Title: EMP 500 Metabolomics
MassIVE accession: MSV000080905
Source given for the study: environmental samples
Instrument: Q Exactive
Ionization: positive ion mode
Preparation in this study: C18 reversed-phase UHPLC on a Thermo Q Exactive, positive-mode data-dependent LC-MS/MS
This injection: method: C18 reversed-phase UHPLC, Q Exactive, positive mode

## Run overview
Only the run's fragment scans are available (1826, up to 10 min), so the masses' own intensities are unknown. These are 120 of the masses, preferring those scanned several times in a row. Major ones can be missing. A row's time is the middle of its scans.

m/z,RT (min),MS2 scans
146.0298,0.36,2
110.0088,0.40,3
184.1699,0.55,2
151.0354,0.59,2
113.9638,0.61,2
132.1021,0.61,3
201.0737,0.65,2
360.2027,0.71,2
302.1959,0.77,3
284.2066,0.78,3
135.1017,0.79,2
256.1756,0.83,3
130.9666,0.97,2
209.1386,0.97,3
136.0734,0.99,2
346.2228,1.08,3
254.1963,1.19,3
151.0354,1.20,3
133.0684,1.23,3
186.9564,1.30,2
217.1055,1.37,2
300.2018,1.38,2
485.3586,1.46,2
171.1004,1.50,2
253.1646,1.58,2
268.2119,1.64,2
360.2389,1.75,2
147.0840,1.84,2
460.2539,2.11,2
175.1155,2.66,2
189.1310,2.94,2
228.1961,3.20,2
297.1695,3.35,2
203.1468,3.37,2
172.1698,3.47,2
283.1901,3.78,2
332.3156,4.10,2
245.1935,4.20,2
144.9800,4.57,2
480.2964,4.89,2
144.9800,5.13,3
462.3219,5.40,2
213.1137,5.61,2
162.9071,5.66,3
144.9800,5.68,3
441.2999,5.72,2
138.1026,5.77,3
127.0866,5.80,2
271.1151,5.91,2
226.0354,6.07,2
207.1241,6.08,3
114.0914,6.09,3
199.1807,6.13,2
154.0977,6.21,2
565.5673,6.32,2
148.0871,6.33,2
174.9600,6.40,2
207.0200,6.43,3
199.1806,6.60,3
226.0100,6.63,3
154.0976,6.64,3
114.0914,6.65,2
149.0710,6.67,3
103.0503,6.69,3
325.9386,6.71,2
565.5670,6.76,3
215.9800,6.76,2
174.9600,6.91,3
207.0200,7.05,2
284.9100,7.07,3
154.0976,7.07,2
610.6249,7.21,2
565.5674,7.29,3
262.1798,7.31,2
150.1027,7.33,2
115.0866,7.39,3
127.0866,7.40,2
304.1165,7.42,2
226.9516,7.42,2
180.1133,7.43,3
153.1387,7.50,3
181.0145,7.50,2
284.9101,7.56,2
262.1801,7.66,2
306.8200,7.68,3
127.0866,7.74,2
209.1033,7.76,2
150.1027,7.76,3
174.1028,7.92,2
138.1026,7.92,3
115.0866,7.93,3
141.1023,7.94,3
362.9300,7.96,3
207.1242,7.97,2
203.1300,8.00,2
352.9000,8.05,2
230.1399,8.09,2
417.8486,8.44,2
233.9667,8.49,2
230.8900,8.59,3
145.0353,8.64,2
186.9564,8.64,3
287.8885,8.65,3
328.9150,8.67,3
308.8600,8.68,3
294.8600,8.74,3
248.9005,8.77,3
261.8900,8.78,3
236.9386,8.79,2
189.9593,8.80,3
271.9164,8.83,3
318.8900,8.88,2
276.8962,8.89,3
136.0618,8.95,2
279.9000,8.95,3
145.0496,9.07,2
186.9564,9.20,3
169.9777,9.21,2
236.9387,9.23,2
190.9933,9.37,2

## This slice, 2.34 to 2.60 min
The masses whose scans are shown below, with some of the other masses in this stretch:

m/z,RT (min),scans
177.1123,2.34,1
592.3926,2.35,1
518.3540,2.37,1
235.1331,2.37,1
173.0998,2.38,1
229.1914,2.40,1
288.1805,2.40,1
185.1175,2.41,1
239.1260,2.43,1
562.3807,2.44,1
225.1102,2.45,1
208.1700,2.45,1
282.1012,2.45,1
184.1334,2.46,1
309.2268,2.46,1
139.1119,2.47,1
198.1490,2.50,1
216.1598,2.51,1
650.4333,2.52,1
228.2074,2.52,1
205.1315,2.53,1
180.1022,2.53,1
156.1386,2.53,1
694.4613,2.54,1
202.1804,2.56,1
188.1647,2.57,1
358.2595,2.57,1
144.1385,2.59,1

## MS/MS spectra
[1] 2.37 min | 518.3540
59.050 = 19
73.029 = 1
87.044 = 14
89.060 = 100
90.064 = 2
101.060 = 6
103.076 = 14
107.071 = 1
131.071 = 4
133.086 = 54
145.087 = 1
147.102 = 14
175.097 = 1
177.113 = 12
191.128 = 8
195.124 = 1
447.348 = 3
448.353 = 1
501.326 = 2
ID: Fragment formulas: 133.086 C6H13O3+, 103.076 C5H11O2+, 89.060 C4H9O2+, 59.050 C3H7O+. Likely formula C23H48O11 ([M+NH4]+, ion C23H52NO11+).

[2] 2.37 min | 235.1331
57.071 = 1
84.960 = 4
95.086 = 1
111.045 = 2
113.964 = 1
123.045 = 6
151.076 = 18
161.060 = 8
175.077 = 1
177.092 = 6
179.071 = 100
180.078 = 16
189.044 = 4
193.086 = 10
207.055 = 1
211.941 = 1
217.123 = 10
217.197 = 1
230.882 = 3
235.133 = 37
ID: Assigned ions: 179.071 C10H11O3+, 151.076 C9H11O2+. Ion formula C14H19O3+; adduct and structure open.

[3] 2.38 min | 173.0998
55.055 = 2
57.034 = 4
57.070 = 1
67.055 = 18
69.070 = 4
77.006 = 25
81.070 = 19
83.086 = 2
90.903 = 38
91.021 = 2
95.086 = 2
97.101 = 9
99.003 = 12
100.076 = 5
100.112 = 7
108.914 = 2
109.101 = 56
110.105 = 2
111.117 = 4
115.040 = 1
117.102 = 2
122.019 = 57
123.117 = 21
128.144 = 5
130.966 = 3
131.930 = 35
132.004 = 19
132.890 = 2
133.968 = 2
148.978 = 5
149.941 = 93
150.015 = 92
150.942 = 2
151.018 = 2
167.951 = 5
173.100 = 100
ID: Tentative composition C9H17OS+. This scan alone may not settle the call. Some main peaks are unassigned, so the spectrum may be mixed.

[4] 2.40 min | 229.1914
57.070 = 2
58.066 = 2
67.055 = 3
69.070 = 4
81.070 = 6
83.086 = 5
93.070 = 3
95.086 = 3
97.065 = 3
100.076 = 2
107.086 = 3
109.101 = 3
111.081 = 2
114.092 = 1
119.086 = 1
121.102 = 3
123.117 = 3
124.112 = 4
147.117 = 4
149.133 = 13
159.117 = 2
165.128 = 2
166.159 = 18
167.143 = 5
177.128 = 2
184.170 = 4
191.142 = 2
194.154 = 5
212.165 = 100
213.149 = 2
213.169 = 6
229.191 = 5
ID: Fragment formulas: 212.165 C12H22NO2+, 166.159 C11H20N+, 149.133 C11H17+, 81.070 C6H9+. Ion formula C12H25N2O2+; adduct and structure open.
Structure candidates for C12H24N2O2 [M+H]+, most likely first: Dodecanediamide, NC(=O)CCCCCCCCCCC(N)=O, p=0.36; something else, p=0.64

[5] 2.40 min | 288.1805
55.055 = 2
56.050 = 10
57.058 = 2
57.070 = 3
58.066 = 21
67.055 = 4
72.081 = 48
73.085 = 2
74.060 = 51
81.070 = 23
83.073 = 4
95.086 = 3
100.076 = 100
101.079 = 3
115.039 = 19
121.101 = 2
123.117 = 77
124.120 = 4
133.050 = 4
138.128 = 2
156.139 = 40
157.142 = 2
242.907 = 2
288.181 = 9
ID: Peaks explained: 123.117 C9H15+, 100.076 C5H10NO+, 74.060 C3H8NO+, 72.081 C4H10N+. [M+H]+ of C14H25NO5, probably COC(=O)CCC(=O)OC1CC(C)(C)N(O)C(C)(C)C1.
Structure candidates for C14H25NO5 [M+H]+, most likely first: COC(=O)CCC(=O)OC1CC(C)(C)N(O)C(C)(C)C1, p=0.73; something else, p=0.27

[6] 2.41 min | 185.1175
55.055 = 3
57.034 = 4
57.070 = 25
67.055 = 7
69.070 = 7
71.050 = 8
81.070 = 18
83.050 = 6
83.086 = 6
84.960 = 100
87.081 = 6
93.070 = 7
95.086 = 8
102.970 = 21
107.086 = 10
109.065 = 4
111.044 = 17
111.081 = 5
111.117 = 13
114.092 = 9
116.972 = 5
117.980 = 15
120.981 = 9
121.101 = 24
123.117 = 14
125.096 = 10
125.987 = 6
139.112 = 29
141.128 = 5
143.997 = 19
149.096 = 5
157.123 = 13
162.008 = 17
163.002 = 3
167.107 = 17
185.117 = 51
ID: Assigned product ions: 167.107 C10H15O2+, 139.112 C9H15O+, 121.101 C9H13+, 111.044 C6H7O2+, 81.070 C6H9+, 57.070 C4H9+. Likely formula C10H16O3 ([M+H]+, ion C10H17O3+).

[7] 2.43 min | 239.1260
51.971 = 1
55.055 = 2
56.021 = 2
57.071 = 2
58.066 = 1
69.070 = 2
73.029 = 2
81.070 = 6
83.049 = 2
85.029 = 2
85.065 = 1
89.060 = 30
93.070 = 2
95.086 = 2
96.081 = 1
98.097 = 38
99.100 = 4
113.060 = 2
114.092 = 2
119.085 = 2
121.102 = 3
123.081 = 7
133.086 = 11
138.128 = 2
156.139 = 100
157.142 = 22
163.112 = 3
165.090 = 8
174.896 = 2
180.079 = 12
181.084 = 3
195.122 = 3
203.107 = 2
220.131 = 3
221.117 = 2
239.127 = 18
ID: Tentative composition C11H20NaO4+. This scan alone may not settle the call. Some main peaks are unassigned, so the spectrum may be mixed.

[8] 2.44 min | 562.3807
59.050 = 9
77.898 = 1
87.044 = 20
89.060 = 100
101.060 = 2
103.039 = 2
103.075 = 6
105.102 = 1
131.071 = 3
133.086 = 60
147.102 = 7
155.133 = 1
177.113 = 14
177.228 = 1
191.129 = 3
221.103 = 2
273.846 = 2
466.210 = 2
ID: Peaks explained: 177.113 C8H17O4+, 147.102 C7H15O3+, 133.086 C6H13O3+, 89.060 C4H9O2+, 87.044 C4H7O2+, 59.050 C3H7O+. Likely formula C25H52O12 ([M+NH4]+, ion C25H56NO12+). Class: Organooxygen compounds.
Structure candidates for C25H52O12 [M+NH4]+, most likely first: CC(C)OCCOCCOCCOCCOCCOCCOCCOCCOCCOCCOCCO, p=0.06; CCOCCOCCOCCOCCOCCOCCOCCOCCOCCOCCOCCOC, p=0.05; CC(COCCOCCOCCOCCOCCO)OCC(C)OCC(C)OCCOCCOCCO (in silico), p=0.04; something else, p=0.85

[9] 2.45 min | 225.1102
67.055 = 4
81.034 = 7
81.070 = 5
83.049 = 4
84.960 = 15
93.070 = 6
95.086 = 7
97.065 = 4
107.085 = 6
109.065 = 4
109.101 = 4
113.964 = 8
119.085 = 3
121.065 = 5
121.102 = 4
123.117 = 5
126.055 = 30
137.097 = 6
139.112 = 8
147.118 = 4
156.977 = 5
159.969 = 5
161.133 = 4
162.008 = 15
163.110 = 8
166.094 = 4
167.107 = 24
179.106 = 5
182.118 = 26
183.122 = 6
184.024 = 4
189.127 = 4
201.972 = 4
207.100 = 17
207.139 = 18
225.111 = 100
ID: Tentative composition C10H18NaO4+. Another ion of the same compound would help confirm this.

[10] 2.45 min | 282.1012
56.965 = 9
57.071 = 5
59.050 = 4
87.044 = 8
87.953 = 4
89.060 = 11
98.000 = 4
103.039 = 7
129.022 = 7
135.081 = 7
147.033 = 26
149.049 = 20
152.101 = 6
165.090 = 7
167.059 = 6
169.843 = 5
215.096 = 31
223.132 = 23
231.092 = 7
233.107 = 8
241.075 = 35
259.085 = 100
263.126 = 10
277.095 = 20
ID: Reads as calcium adduct ion (CaC12H20NO4+).

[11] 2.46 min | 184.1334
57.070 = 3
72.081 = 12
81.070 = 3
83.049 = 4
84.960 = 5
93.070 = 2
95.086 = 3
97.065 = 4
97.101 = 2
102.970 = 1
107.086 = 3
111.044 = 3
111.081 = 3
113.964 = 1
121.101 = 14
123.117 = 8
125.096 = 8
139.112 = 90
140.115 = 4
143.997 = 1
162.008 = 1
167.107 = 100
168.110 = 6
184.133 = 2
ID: Assigned ions: 167.107 C10H15O2+, 139.112 C9H15O+, 121.101 C9H13+. Ion formula C10H18NO2+; adduct and structure open.

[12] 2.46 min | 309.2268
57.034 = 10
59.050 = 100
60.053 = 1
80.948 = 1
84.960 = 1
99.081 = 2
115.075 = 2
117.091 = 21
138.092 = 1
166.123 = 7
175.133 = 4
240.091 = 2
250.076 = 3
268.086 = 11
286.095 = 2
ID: Fragment formulas: 117.091 C6H13O2+, 59.050 C3H7O+, 57.034 C3H5O+. Likely formula C15H32O6 ([M+H]+, ion C15H33O6+).
Structure candidates for C15H32O6 [M+H]+, most likely first: PPG (5), CC(O)COC(C)COC(C)COC(C)COC(C)CO, p=0.28; CC(O)COCC(C)OC(C)COCC(C)OC(C)CO, p=0.08; CC(O)COC(C)COCC(C)OCC(C)OCC(C)O, p=0.04; OCCCOCCCOCCCOCCCOCCCO, p=0.03; something else, p=0.57

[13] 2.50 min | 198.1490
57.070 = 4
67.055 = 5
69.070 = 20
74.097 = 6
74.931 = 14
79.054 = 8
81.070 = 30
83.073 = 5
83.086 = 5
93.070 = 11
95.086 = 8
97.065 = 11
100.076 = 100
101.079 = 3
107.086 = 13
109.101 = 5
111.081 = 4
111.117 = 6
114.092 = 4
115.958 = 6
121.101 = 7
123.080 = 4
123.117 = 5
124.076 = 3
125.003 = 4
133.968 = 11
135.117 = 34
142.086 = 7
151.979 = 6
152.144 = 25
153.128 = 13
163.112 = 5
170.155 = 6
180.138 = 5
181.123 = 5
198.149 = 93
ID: Assigned product ions: 135.117 C10H15+, 100.076 C5H10NO+. Ion formula C11H20NO2+; adduct and structure open.

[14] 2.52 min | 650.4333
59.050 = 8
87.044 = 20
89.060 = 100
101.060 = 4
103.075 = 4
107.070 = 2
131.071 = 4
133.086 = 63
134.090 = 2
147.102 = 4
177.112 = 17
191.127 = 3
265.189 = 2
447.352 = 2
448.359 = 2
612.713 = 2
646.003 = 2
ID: Fragments: 177.112 C8H17O4+, 133.086 C6H13O3+, 89.060 C4H9O2+, 87.044 C4H7O2+. Likely formula C29H60O14 ([M+NH4]+, ion C29H64NO14+).

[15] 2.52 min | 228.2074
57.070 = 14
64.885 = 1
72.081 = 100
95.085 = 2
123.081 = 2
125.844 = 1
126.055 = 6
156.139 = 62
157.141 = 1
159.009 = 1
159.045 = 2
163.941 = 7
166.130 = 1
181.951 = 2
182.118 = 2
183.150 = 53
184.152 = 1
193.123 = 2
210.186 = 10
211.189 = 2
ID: Ion formula C12H26N3O+; adduct and structure open.

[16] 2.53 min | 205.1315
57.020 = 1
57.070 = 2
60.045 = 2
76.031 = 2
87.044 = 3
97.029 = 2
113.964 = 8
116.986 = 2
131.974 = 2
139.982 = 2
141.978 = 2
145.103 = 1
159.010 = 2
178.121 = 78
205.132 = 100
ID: Ion formula C10H18N2NaO+; adduct and structure open.

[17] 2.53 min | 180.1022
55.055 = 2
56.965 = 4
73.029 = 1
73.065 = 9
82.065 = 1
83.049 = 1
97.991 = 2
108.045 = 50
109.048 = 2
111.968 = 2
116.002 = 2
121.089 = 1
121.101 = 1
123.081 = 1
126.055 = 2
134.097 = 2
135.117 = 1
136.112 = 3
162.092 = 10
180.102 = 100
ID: Assigned product ions: 162.092 C10H12NO+, 136.112 C9H14N+, 108.045 C6H6NO+, 73.065 C4H9O+. Ion formula C10H14NO2+; adduct and structure open.

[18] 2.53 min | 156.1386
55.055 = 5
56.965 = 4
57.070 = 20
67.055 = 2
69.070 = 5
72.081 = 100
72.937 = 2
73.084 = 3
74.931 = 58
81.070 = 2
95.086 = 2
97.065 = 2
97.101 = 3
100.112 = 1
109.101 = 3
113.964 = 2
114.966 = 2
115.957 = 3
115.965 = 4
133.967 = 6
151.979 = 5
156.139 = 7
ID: Fragment formulas: 72.081 C4H10N+, 69.070 C5H9+, 57.070 C4H9+, 55.055 C4H7+. Ion formula C9H18NO+; adduct and structure open.
Structure candidates, most likely first: Imagabalin, CCCC(C)CC(N)CC(=O)O as [M+H-H2O]+, p=0.25; 3-methyl-N-(2-methylprop-2-enyl)butanamide, C=C(C)CNC(=O)CC(C)C as [M+H]+, p=0.05; something else, p=0.70

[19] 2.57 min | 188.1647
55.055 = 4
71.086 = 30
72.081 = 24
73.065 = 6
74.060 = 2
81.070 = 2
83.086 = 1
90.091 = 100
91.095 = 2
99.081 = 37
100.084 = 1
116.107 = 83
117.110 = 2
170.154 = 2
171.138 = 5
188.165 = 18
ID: Peaks explained: 116.107 C6H14NO+, 99.081 C6H11O+, 90.091 C4H12NO+, 73.065 C4H9O+, 72.081 C4H10N+, 71.086 C5H11+. Ion formula C10H22NO2+; adduct and structure open.

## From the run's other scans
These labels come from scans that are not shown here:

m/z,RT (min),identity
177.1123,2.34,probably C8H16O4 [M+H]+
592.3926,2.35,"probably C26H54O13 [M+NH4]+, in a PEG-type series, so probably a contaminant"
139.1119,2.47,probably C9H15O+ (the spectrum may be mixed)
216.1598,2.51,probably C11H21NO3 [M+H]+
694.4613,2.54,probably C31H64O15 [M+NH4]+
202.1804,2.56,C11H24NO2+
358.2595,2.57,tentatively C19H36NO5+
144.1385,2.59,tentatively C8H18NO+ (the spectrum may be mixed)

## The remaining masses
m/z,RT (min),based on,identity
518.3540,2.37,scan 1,probably C23H48O11 [M+NH4]+
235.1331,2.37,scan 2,C14H19O3+
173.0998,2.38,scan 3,tentatively C9H17OS+ (the spectrum may be mixed)
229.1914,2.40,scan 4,C12H25N2O2+
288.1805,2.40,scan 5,"likely COC(=O)CCC(=O)OC1CC(C)(C)N(O)C(C)(C)C1, C14H25NO5 [M+H]+, usually a lab contaminant"
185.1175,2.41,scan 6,probably C10H16O3 [M+H]+
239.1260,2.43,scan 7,tentatively C11H20NaO4+ (the spectrum may be mixed)
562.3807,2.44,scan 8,probably C25H52O12 [M+NH4]+
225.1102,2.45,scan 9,tentatively C10H18NaO4+
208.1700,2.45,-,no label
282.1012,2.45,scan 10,probably a calcium adduct ion
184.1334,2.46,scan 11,C10H18NO2+
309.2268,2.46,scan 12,probably C15H32O6 [M+H]+
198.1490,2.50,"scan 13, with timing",probably [M+H-H2O]+ of the molecule that gives 216.1598 (C11H21NO3)
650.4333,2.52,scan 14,probably C29H60O14 [M+NH4]+
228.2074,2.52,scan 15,C12H26N3O+
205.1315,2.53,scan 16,C10H18N2NaO+
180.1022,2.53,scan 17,C10H14NO2+
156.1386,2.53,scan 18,C9H18NO+
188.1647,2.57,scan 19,C10H22NO2+

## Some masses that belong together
- At 2.51 min, 2 masses probably come from one molecule, C11H21NO3: 216.1598 [M+H]+ and 198.1490 [M+H-H2O]+.